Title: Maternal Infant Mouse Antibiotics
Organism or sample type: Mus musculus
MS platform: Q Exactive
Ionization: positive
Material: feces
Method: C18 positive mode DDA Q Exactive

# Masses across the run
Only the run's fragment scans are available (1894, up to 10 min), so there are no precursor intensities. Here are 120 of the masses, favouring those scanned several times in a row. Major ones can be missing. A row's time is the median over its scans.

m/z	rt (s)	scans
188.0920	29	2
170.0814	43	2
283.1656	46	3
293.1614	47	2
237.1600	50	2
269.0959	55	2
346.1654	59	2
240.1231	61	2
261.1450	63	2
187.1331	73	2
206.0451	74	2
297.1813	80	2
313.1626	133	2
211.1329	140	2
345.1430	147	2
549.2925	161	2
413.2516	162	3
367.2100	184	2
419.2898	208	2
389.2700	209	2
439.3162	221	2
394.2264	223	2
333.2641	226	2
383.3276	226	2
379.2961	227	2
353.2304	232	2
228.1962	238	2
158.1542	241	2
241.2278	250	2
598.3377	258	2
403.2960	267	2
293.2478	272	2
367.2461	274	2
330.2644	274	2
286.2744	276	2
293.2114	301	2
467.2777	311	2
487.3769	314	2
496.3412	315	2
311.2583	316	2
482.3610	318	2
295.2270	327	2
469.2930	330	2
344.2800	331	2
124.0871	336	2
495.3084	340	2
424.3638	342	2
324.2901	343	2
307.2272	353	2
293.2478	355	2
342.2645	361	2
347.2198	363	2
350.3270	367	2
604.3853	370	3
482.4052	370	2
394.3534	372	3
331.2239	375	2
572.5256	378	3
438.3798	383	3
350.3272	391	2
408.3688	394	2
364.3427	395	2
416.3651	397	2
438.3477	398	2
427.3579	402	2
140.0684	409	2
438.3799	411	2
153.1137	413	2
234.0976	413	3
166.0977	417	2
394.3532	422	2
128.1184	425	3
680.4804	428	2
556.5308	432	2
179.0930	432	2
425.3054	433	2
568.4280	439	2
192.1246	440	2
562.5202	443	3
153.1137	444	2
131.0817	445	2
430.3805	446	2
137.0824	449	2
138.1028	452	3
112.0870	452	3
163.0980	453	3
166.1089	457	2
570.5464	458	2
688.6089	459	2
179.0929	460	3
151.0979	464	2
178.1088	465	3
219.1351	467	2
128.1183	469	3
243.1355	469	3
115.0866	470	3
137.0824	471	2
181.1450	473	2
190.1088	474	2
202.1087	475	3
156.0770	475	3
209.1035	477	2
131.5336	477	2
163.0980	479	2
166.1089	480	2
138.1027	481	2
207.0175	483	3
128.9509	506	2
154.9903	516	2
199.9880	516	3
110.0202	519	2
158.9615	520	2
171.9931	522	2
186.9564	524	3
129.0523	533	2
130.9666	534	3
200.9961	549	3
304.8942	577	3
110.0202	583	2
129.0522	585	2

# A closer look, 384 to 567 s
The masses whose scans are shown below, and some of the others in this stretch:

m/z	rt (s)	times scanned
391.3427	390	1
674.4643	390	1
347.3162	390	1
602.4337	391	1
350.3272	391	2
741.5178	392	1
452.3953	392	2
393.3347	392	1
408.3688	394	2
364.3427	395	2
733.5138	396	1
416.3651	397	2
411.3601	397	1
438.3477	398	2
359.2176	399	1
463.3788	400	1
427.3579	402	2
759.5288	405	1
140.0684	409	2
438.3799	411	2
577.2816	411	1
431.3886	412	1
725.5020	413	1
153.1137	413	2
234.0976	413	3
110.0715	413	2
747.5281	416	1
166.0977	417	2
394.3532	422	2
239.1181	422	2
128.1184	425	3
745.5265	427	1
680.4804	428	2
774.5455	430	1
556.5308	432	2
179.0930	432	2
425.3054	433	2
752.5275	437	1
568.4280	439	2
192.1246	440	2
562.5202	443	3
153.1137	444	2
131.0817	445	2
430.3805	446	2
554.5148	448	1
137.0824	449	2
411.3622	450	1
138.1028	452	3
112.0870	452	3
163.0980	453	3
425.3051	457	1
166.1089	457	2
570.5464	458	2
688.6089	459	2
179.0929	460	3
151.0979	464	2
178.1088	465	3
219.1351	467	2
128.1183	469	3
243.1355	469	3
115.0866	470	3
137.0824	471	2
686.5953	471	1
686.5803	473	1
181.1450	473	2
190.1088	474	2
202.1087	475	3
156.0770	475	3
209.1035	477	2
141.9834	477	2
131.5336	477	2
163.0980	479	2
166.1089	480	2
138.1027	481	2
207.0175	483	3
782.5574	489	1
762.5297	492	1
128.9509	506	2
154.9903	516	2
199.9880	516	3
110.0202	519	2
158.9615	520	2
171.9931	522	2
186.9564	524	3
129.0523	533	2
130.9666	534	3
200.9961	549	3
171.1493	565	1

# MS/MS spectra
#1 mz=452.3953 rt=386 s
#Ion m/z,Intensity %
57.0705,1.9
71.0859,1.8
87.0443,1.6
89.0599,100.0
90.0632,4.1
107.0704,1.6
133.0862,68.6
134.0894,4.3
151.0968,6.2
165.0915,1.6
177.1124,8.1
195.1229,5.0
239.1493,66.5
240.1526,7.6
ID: Likely CCCCCCCCCCCCCCOCCOCCOCCOCCOCCO or a close isomer (C24H50O6, [M+NH4]+). Likely class: Organooxygen compounds.
Assigned peaks: 151.0968 C6H15O4+; 195.1229 C8H19O5+; 239.1493 C10H23O6+

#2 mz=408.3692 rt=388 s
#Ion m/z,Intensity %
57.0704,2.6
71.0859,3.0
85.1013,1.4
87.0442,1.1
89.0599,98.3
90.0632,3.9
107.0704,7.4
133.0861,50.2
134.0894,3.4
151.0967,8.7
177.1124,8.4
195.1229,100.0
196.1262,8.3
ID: Tentatively 2-[2-[2-(2-tetradecoxyethoxy)ethoxy]ethoxy]ethanol, CCCCCCCCCCCCCCOCCOCCOCCOCCO or a related isomer (C22H46O5, [M+NH4]+). Likely class: Organooxygen compounds.
Assigned peaks: 107.0704 C4H11O3+; 151.0967 C6H15O4+; 195.1229 C8H19O5+

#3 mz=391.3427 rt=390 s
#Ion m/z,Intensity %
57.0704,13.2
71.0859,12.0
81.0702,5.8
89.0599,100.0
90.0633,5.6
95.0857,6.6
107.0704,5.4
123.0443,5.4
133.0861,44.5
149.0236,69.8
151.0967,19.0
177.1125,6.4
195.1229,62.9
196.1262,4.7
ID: Appears at about the same time as scan 2, and the two masses fit one molecule, C22H46O5, as [M+NH4]+ there and [M+H]+ here. Tentatively 2-[2-[2-(2-tetradecoxyethoxy)ethoxy]ethoxy]ethanol, CCCCCCCCCCCCCCOCCOCCOCCOCCO or a related isomer (C22H46O5, [M+H]+).
Assigned peaks: 57.0704 C4H9+; 71.0859 C5H11+; 81.0702 C6H9+; 95.0857 C7H11+; 107.0704 C4H11O3+; 151.0967 C6H15O4+; 195.1229 C8H19O5+

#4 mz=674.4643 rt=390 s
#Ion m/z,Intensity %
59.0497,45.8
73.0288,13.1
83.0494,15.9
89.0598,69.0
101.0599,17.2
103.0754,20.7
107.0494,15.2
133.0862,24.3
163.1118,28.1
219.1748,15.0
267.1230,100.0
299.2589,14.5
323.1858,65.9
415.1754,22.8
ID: Likely CC(C)(C)c1cc(CCC(=O)OCC(CO)(CO)COC(=O)CCc2cc(C(C)(C)C)c(O)c(C(C)(C)C)c2)cc(C(C)(C)C)c1O (C39H60O8, [M+NH4]+). Likely class: Benzene and substituted derivatives. A better scan would help confirm this.
Structure candidates for C39H60O8 [M+NH4]+, most likely first: CC(C)(C)c1cc(CCC(=O)OCC(CO)(CO)COC(=O)CCc2cc(C(C)(C)C)c(O)c(C(C)(C)C)c2)cc(C(C)(C)C)c1O: 72%; other: 28%
Assigned peaks: 59.0497 C3H7O+; 73.0288 C3H5O2+; 83.0494 C5H7O+; 101.0599 C5H9O2+; 103.0754 C5H11O2+; 107.0494 C7H7O+ hydroxybenzyl; 163.1118 C11H15O+; 219.1748 C15H23O+; 267.1230 C14H19O5+; 299.2589 C18H35O3+; 323.1858 C18H27O5+

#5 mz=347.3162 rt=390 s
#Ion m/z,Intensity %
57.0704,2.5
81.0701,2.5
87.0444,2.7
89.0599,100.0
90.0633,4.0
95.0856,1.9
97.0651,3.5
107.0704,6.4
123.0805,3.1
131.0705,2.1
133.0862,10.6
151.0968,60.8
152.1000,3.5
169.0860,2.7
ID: Likely 2-[2-(2-tetradecoxyethoxy)ethoxy]ethanol, CCCCCCCCCCCCCCOCCOCCOCCO or a close isomer (C20H42O4, [M+H]+). Likely class: Organooxygen compounds.
Assigned peaks: 107.0704 C4H11O3+; 151.0968 C6H15O4+

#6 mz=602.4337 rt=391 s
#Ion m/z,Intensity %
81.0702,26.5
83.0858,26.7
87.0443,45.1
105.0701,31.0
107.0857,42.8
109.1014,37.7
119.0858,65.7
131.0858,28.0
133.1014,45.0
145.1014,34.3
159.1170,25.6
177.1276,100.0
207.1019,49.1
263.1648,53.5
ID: By mass alone: 159.1170 C12H15+, 145.1014 C11H13+, 133.1014 C10H13+, 131.0858 C10H11+, 119.0858 C9H11+, 109.1014 C8H13+, 107.0857 C8H11+, 105.0701 C8H9+, 87.0443 C4H7O2+, 83.0858 C6H11+, 81.0702 C6H9+. Formula candidates: C36H61NO4P+, score 0.29. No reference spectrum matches.

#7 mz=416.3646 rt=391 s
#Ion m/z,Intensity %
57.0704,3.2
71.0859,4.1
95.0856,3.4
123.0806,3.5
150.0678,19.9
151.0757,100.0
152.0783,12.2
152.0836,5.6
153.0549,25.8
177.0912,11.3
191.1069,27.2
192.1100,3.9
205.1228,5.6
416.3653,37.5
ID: By mass alone: 153.0549 C8H9O3+, 151.0757 C9H11O2+. Formula: undetermined. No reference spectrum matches.

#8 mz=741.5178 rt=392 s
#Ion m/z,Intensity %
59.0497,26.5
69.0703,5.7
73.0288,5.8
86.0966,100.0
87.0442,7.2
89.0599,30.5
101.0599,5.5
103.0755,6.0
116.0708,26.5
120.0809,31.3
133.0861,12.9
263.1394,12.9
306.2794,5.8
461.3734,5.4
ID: C42H69N4O7+; most likely C42H68N4O7 as [M+H]+. No structure assigned.
Assigned peaks: 59.0497 C3H7O+; 69.0703 C5H9+; 73.0288 C3H5O2+; 86.0966 C5H12N+; 87.0442 C4H7O2+; 101.0599 C5H9O2+; 103.0755 C5H11O2+; 116.0708 C5H10NO2+; 120.0809 C8H10N+; 263.1394 C14H19N2O3+; 306.2794 C20H36NO+; 461.3734 C28H49N2O3+

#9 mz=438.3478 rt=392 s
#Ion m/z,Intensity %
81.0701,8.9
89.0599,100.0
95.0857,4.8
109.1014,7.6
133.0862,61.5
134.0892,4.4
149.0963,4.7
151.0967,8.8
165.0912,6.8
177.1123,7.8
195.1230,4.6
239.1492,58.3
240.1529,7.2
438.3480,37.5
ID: By mass alone: 165.0912 C10H13O2+, 151.0967 C6H15O4+, 133.0862 C6H13O3+, 109.1014 C8H13+, 89.0599 C4H9O2+, 81.0701 C6H9+. Formula: undetermined. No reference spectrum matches.

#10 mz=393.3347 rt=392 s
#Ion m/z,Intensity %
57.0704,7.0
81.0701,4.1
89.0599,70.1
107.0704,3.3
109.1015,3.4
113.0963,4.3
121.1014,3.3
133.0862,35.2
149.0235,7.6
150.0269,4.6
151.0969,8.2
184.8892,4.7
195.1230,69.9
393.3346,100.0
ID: By mass alone: 151.0969 C6H15O4+, 133.0862 C6H13O3+, 113.0963 C7H13O+, 89.0599 C4H9O2+, 81.0701 C6H9+, 57.0704 C4H9+. Formula: undetermined. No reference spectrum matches.

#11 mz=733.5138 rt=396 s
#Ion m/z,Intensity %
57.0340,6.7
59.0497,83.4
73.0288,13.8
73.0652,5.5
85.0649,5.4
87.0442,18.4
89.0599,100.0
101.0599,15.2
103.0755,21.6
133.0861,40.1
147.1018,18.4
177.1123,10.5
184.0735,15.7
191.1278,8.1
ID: Ion formula probably C40H69N4O8+. Another ion of the same compound would help confirm this.
Assigned peaks: 57.0340 C3H5O+; 59.0497 C3H7O+; 73.0288 C3H5O2+; 73.0652 C4H9O+; 85.0649 C5H9O+; 87.0442 C4H7O2+; 101.0599 C5H9O2+; 103.0755 C5H11O2+; 147.1018 C7H15O3+; 191.1278 C9H19O4+

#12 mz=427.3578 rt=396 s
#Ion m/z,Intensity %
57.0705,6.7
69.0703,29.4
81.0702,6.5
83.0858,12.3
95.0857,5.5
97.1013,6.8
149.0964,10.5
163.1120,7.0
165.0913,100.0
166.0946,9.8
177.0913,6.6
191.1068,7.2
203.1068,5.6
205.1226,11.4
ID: C29H47O2+; most likely C29H46O2 as [M+H]+. No structure assigned. Likely class: Prenol lipids.
Structure candidates for C29H46O2 [M+H]+, most likely first: CC(C)=CCCC(C)=CCCC(C)CCCC1(C)CCc2c(C)c(O)c(C)c(C)c2O1: 49%; other: 51%
Assigned peaks: 57.0705 C4H9+; 69.0703 C5H9+; 81.0702 C6H9+; 83.0858 C6H11+; 95.0857 C7H11+; 97.1013 C7H13+; 149.0964 C10H13O+; 163.1120 C11H15O+; 165.0913 C10H13O2+; 177.0913 C11H13O2+; 191.1068 C12H15O2+; 203.1068 C13H15O2+; 205.1226 C13H17O2+

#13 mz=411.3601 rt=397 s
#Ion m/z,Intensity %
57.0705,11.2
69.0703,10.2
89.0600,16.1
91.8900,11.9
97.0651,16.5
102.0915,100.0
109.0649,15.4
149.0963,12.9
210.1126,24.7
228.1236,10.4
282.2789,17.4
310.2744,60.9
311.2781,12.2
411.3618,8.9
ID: By mass alone: 149.0963 C10H13O+, 109.0649 C7H9O+, 102.0915 C5H12NO+, 97.0651 C6H9O+, 89.0600 C4H9O2+, 69.0703 C5H9+. Formula: undetermined. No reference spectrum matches.

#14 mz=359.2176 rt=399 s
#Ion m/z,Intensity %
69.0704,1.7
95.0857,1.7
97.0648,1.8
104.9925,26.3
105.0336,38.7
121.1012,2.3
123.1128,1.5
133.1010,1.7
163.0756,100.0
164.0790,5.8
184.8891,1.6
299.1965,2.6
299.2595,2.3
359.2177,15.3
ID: Formula candidates: C17H31N2O6+, score 0.16. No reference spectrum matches.

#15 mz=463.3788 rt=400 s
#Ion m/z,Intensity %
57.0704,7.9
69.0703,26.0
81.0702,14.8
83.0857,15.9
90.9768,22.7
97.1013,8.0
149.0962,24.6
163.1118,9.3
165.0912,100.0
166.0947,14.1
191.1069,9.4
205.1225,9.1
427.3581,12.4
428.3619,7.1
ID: Tentatively Cc1c(C)c2c(c(C)c1O)CCC(C)(CCCC(C)CCCC(C)(O)CCCC(C)(C)O)O2 or a related isomer (C29H50O4, [M+H]+). Likely class: Prenol lipids.
Structure candidates for C29H50O4 [M+H]+, most likely first: Cc1c(C)c2c(c(C)c1O)CCC(C)(CCCC(C)CCCC(C)(O)CCCC(C)(C)O)O2: 39%; Cc1c(C)c2c(c(C)c1O)CCC(C)(CCCC(C)CC(O)CC(C)CCCC(C)(C)O)O2: 6%; other: 55%
Assigned peaks: 57.0704 C4H9+; 69.0703 C5H9+; 81.0702 C6H9+; 83.0857 C6H11+; 97.1013 C7H13+; 149.0962 C10H13O+; 163.1118 C11H15O+; 165.0912 C10H13O2+; 191.1069 C12H15O2+; 205.1225 C13H17O2+; 427.3581 C29H47O2+

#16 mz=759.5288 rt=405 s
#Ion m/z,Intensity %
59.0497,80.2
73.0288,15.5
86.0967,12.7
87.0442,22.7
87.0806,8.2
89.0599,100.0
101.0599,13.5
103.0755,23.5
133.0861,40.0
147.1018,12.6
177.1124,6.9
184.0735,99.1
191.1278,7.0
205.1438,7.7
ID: By mass alone: 147.1018 C7H15O3+, 133.0861 C6H13O3+, 103.0755 C5H11O2+, 101.0599 C5H9O2+, 89.0599 C4H9O2+, 87.0806 C5H11O+, 87.0442 C4H7O2+, 86.0967 C5H12N+, 73.0288 C3H5O2+, 59.0497 C3H7O+. Formula candidates: C40H76N2O9P+, score 0.30. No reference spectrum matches.

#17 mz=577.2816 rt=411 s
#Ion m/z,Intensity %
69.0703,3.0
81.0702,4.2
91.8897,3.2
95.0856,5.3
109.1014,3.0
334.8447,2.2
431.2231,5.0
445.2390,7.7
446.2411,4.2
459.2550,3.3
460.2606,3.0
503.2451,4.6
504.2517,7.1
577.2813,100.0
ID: Ion formula probably C29H46NaO8S+.
Assigned peaks: 69.0703 C5H9+; 81.0702 C6H9+; 95.0856 C7H11+; 109.1014 C8H13+; 431.2231 C23H36NaO4S+; 445.2390 C24H38NaO4S+; 459.2550 C25H40NaO4S+; 503.2451 C26H40NaO6S+; 504.2517 C26H41NaO6S+•; 577.2813 precursor

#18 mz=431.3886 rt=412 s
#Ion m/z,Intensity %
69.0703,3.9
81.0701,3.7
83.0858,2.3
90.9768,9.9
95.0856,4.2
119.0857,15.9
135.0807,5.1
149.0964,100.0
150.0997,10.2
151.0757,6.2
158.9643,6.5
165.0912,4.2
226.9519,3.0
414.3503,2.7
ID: C29H51O2+; most likely C29H50O2 as [M+H]+. No structure assigned.
Structure candidates for C29H50O2 [M+H]+, most likely first: alpha-Tocopherol, Cc1c(C)c2c(c(C)c1O)CCC(C)(CCCC(C)CCCC(C)CCCC(C)C)O2: 11%; Cc1c(C)c2c(c(C)c1O)CC(C)(CCCC(C)CCCC(C)CCCC(C)C)OC2: 5%; COc1cc2c(c(C)c1C)OC(C)(CCCC(C)CCCC(C)CCCC(C)C)CC2: 4%; other: 80%
Assigned peaks: 95.0856 C7H11+; 119.0857 C9H11+; 135.0807 C9H11O+; 149.0964 C10H13O+; 151.0757 C9H11O2+; 165.0912 C10H13O2+

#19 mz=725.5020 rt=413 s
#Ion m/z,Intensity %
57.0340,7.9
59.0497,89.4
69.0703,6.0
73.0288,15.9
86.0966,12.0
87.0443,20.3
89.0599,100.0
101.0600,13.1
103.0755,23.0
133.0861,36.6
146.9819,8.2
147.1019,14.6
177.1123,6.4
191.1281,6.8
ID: By mass alone: 147.1019 C7H15O3+, 133.0861 C6H13O3+, 103.0755 C5H11O2+, 101.0600 C5H9O2+, 89.0599 C4H9O2+, 87.0443 C4H7O2+, 86.0966 C5H12N+, 73.0288 C3H5O2+, 69.0703 C5H9+, 59.0497 C3H7O+, 57.0340 C3H5O+. Formula: undetermined. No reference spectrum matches.

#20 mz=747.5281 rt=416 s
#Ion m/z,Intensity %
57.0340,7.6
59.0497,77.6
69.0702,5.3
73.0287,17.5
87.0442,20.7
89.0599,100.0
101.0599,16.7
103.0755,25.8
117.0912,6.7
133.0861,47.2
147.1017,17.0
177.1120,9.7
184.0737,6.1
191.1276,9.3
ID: By mass alone: 147.1017 C7H15O3+, 133.0861 C6H13O3+, 117.0912 C6H13O2+, 103.0755 C5H11O2+, 101.0599 C5H9O2+, 89.0599 C4H9O2+, 87.0442 C4H7O2+, 73.0287 C3H5O2+, 69.0702 C5H9+, 59.0497 C3H7O+, 57.0340 C3H5O+. Formula candidates: C40H75O12+, score 0.22; C39H76N2O9P+, score 0.09. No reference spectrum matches.

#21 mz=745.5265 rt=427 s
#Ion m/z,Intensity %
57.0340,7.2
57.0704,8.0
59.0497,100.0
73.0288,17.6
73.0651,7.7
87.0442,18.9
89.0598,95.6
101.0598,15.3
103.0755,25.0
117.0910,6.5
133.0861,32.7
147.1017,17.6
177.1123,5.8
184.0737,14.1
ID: Formula candidates: C44H73O9+, score 0.78. If right, neutral C44H72O9, [M+H]+. Under C44H73O9+: peaks explained: 147.1017 C7H15O3+, 117.0910 C6H13O2+, 103.0755 C5H11O2+, 101.0598 C5H9O2+, 87.0442 C4H7O2+, 73.0651 C4H9O+, 73.0288 C3H5O2+, 59.0497 C3H7O+, 57.0704 C4H9+, 57.0340 C3H5O+. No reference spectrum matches.

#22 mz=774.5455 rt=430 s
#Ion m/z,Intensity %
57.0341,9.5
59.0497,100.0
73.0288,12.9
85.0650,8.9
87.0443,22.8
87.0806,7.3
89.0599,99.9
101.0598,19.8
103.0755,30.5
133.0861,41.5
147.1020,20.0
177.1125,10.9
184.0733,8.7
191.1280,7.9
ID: Ion formula probably C45H77NO7P+. A better scan would help confirm this.
Assigned peaks: 57.0341 C3H5O+; 59.0497 C3H7O+; 73.0288 C3H5O2+; 85.0650 C5H9O+; 87.0443 C4H7O2+; 87.0806 C5H11O+; 101.0598 C5H9O2+; 103.0755 C5H11O2+; 147.1020 C7H15O3+; 184.0733 C5H15NO4P+; 191.1280 C9H19O4+

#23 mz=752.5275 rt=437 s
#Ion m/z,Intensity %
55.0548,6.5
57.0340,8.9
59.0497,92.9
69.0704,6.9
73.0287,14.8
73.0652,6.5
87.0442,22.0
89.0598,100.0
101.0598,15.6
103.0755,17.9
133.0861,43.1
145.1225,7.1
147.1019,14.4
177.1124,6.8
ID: By mass alone: 147.1019 C7H15O3+, 145.1225 C8H17O2+, 133.0861 C6H13O3+, 103.0755 C5H11O2+, 101.0598 C5H9O2+, 89.0598 C4H9O2+, 87.0442 C4H7O2+, 73.0652 C4H9O+, 73.0287 C3H5O2+, 69.0704 C5H9+, 59.0497 C3H7O+, 57.0340 C3H5O+, 55.0548 C4H7+. Formula: undetermined. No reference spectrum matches.

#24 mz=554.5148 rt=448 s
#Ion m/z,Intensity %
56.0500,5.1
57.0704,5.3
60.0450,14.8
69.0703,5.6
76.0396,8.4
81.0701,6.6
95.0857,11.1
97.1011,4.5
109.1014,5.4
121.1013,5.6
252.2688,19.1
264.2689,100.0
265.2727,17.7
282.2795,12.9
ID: Likely the lipid Cer 34:1;O3 (C34H67NO4, [M+H]+).
Assigned peaks: 56.0500 C3H6N+; 57.0704 C4H9+; 60.0450 C2H6NO+; 69.0703 C5H9+; 76.0396 C2H6NO2+; 81.0701 C6H9+; 95.0857 C7H11+; 97.1011 C7H13+; 109.1014 C8H13+; 121.1013 C9H13+; 252.2688 C17H34N+; 264.2689 C18H34N+; 282.2795 C18H36NO+

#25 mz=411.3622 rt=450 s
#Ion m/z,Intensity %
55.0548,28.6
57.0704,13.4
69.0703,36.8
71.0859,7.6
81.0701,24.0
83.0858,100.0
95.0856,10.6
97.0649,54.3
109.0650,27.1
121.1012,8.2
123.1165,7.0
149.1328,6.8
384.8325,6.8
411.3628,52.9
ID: Tentatively Stigmasta-4,22-dien-3-one, CCC(C=CC(C)C1CCC2C3CCC4=CC(=O)CCC4(C)C3CCC12C)C(C)C (C29H46O, [M+H]+).
Structure candidates for C29H46O [M+H]+, most likely first: Stigmasta-4,22-dien-3-one, CCC(C=CC(C)C1CCC2C3CCC4=CC(=O)CCC4(C)C3CCC12C)C(C)C: 57%; other: 43%
Assigned peaks: 55.0548 C4H7+; 57.0704 C4H9+; 69.0703 C5H9+; 71.0859 C5H11+; 81.0701 C6H9+; 83.0858 C6H11+; 95.0856 C7H11+; 97.0649 C6H9O+; 109.0650 C7H9O+; 121.1012 C9H13+; 123.1165 C9H15+; 149.1328 C11H17+; 411.3628 precursor

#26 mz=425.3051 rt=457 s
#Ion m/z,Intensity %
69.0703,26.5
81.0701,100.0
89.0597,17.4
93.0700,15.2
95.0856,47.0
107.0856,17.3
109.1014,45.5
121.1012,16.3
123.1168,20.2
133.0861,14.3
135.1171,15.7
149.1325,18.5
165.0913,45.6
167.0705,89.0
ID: C28H41O3+; most likely C28H40O3 as [M+H]+. No structure assigned. Likely class: Prenol lipids.
Structure candidates for C28H40O3 [M+H]+, most likely first: COC1=CC(=O)C(C)=C(CC=C(C)CCC=C(C)CCC=C(C)CCC=C(C)C)C1=O: 45%; COC1=CC(=O)C(CC=C(C)CCC=C(C)CCC=C(C)CCC=C(C)C)=C(C)C1=O (in silico): 3%; other: 52%
Assigned peaks: 69.0703 C5H9+; 81.0701 C6H9+; 93.0700 C7H9+; 95.0856 C7H11+; 107.0856 C8H11+; 109.1014 C8H13+; 121.1012 C9H13+; 123.1168 C9H15+; 135.1171 C10H15+; 149.1325 C11H17+; 165.0913 C10H13O2+; 167.0705 C9H11O3+

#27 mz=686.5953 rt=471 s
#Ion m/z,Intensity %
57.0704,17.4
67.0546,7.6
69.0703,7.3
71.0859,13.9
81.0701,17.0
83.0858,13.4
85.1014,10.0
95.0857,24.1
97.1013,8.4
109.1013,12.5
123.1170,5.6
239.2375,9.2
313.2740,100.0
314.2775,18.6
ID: C40H80NO7+; most likely C40H76O7 as [M+NH4]+. No structure assigned.
Assigned peaks: 57.0704 C4H9+; 67.0546 C5H7+; 69.0703 C5H9+; 71.0859 C5H11+; 81.0701 C6H9+; 83.0858 C6H11+; 85.1014 C6H13+; 95.0857 C7H11+; 97.1013 C7H13+; 109.1013 C8H13+; 123.1170 C9H15+; 239.2375 C16H31O+; 313.2740 C19H37O3+

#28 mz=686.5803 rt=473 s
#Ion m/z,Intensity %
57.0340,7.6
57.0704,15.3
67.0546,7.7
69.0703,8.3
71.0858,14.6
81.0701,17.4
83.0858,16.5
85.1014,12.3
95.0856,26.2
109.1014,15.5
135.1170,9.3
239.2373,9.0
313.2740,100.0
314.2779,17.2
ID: By mass alone: 135.1170 C10H15+, 109.1014 C8H13+, 95.0856 C7H11+, 85.1014 C6H13+, 83.0858 C6H11+, 81.0701 C6H9+, 71.0858 C5H11+, 69.0703 C5H9+, 67.0546 C5H7+, 57.0704 C4H9+, 57.0340 C3H5O+. Formula: undetermined. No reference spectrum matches.

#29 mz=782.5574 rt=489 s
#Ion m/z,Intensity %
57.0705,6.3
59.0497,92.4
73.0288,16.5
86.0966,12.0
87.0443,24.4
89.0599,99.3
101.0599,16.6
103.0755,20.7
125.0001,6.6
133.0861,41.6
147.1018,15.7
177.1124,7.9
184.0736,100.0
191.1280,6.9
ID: By mass alone: 147.1018 C7H15O3+, 133.0861 C6H13O3+, 103.0755 C5H11O2+, 101.0599 C5H9O2+, 89.0599 C4H9O2+, 87.0443 C4H7O2+, 86.0966 C5H12N+, 73.0288 C3H5O2+, 59.0497 C3H7O+, 57.0705 C4H9+. Formula: undetermined. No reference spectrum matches.

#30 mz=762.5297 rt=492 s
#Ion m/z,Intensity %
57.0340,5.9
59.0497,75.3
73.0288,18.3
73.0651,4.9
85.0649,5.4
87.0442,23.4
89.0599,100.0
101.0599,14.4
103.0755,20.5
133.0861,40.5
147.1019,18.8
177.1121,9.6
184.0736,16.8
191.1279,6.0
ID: By mass alone: 147.1019 C7H15O3+, 133.0861 C6H13O3+, 103.0755 C5H11O2+, 101.0599 C5H9O2+, 89.0599 C4H9O2+, 87.0442 C4H7O2+, 85.0649 C5H9O+, 73.0288 C3H5O2+, 59.0497 C3H7O+, 57.0340 C3H5O+. Formula: undetermined. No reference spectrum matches.

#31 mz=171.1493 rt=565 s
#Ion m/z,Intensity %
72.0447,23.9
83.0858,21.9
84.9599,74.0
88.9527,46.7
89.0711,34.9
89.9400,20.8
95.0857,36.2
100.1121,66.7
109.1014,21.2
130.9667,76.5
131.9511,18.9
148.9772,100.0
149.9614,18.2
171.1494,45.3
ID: Ion formula probably C9H19N2O+. Some main peaks are unassigned, so the spectrum may be mixed.

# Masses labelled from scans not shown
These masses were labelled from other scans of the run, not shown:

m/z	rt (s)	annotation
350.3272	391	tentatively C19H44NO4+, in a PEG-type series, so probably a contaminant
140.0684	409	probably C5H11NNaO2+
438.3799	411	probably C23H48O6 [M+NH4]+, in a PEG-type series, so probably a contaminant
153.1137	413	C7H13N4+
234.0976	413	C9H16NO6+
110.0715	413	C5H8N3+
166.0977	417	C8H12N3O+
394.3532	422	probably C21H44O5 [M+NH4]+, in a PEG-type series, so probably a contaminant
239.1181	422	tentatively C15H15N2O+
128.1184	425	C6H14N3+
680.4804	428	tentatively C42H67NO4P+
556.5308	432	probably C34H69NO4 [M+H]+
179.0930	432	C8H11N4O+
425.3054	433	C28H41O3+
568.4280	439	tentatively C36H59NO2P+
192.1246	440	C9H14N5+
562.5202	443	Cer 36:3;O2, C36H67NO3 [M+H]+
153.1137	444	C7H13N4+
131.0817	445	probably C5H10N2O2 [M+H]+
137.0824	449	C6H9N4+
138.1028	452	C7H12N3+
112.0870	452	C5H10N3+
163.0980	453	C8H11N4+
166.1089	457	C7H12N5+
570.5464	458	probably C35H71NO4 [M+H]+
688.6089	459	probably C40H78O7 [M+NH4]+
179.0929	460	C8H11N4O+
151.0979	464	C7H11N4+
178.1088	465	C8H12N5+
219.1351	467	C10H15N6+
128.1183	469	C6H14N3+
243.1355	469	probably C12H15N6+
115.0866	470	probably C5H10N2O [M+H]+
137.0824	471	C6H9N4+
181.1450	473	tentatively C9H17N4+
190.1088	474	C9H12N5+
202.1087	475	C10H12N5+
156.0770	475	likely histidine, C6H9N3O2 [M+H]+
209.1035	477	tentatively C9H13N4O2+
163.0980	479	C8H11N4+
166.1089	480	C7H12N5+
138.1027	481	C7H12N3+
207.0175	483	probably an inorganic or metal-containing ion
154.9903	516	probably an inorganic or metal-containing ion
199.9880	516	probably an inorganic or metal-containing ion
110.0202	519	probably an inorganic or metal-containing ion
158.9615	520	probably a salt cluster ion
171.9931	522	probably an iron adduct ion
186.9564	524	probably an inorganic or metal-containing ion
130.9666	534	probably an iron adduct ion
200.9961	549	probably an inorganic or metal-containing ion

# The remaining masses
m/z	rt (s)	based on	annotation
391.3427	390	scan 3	tentatively 2-[2-[2-(2-tetradecoxyethoxy)ethoxy]ethoxy]ethanol or an isomer, C22H46O5 [M+H]+, usually a lab contaminant
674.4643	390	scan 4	likely CC(C)(C)c1cc(CCC(=O)OCC(CO)(CO)COC(=O)CCc2cc(C(C)(C)C)c(O)c(C(C)(C)C)c2)cc(C(C)(C)C)c1O, C39H60O8 [M+NH4]+, usually a lab contaminant
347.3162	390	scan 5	likely 2-[2-(2-tetradecoxyethoxy)ethoxy]ethanol or an isomer, C20H42O4 [M+H]+, usually a lab contaminant
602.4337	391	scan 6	unknown
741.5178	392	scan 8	probably C42H68N4O7 [M+H]+
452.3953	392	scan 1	likely CCCCCCCCCCCCCCOCCOCCOCCOCCOCCO or an isomer, C24H50O6 [M+NH4]+, usually a lab contaminant
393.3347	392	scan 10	unknown
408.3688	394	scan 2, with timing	probably [M+NH4]+ of the molecule that gives 391.3427 (C22H46O5), usually a lab contaminant
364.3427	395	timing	probably [M+NH4]+ of the molecule that gives 347.3162 (likely 2-[2-(2-tetradecoxyethoxy)ethoxy]ethanol or an isomer), usually a lab contaminant
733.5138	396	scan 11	tentatively C40H69N4O8+
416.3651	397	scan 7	unknown
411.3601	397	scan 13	unknown
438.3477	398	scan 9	unknown
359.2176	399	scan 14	unknown
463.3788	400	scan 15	tentatively Cc1c(C)c2c(c(C)c1O)CCC(C)(CCCC(C)CCCC(C)(O)CCCC(C)(C)O)O2 or an isomer, C29H50O4 [M+H]+
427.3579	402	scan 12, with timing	probably [M+H-2H2O]+ of the molecule that gives 463.3788 (C29H50O4)
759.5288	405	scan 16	unknown
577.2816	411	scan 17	tentatively C29H46NaO8S+
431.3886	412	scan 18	probably C29H50O2 [M+H]+
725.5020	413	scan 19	unknown
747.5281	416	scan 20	unknown
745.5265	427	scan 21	unknown
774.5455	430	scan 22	tentatively C45H77NO7P+
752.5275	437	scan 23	unknown
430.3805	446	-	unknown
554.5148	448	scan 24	likely Cer 34:1;O3, C34H67NO4 [M+H]+
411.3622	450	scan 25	tentatively Stigmasta-4,22-dien-3-one, C29H46O [M+H]+
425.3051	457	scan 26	probably C28H40O3 [M+H]+
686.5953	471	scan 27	probably C40H76O7 [M+NH4]+
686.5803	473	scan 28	unknown
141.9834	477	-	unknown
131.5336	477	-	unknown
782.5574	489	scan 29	unknown
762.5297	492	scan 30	unknown
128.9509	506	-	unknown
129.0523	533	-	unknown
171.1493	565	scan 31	tentatively C9H19N2O+ (the spectrum may be mixed)

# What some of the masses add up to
- At 390 s, 2 masses probably come from one molecule, tentatively 2-[2-[2-(2-tetradecoxyethoxy)ethoxy]ethoxy]ethanol or an isomer (C22H46O5), usually a lab contaminant: 391.3427 [M+H]+ and 408.3688 [M+NH4]+.
- At 390 s, 2 masses probably come from one molecule, likely 2-[2-(2-tetradecoxyethoxy)ethoxy]ethanol or an isomer (C20H42O4), usually a lab contaminant: 347.3162 [M+H]+ and 364.3427 [M+NH4]+.
- At 400 s, 2 masses probably come from one molecule, tentatively Cc1c(C)c2c(c(C)c1O)CCC(C)(CCCC(C)CCCC(C)(O)CCCC(C)(C)O)O2 or an isomer (C29H50O4): 463.3788 [M+H]+ and 427.3579 [M+H-2H2O]+.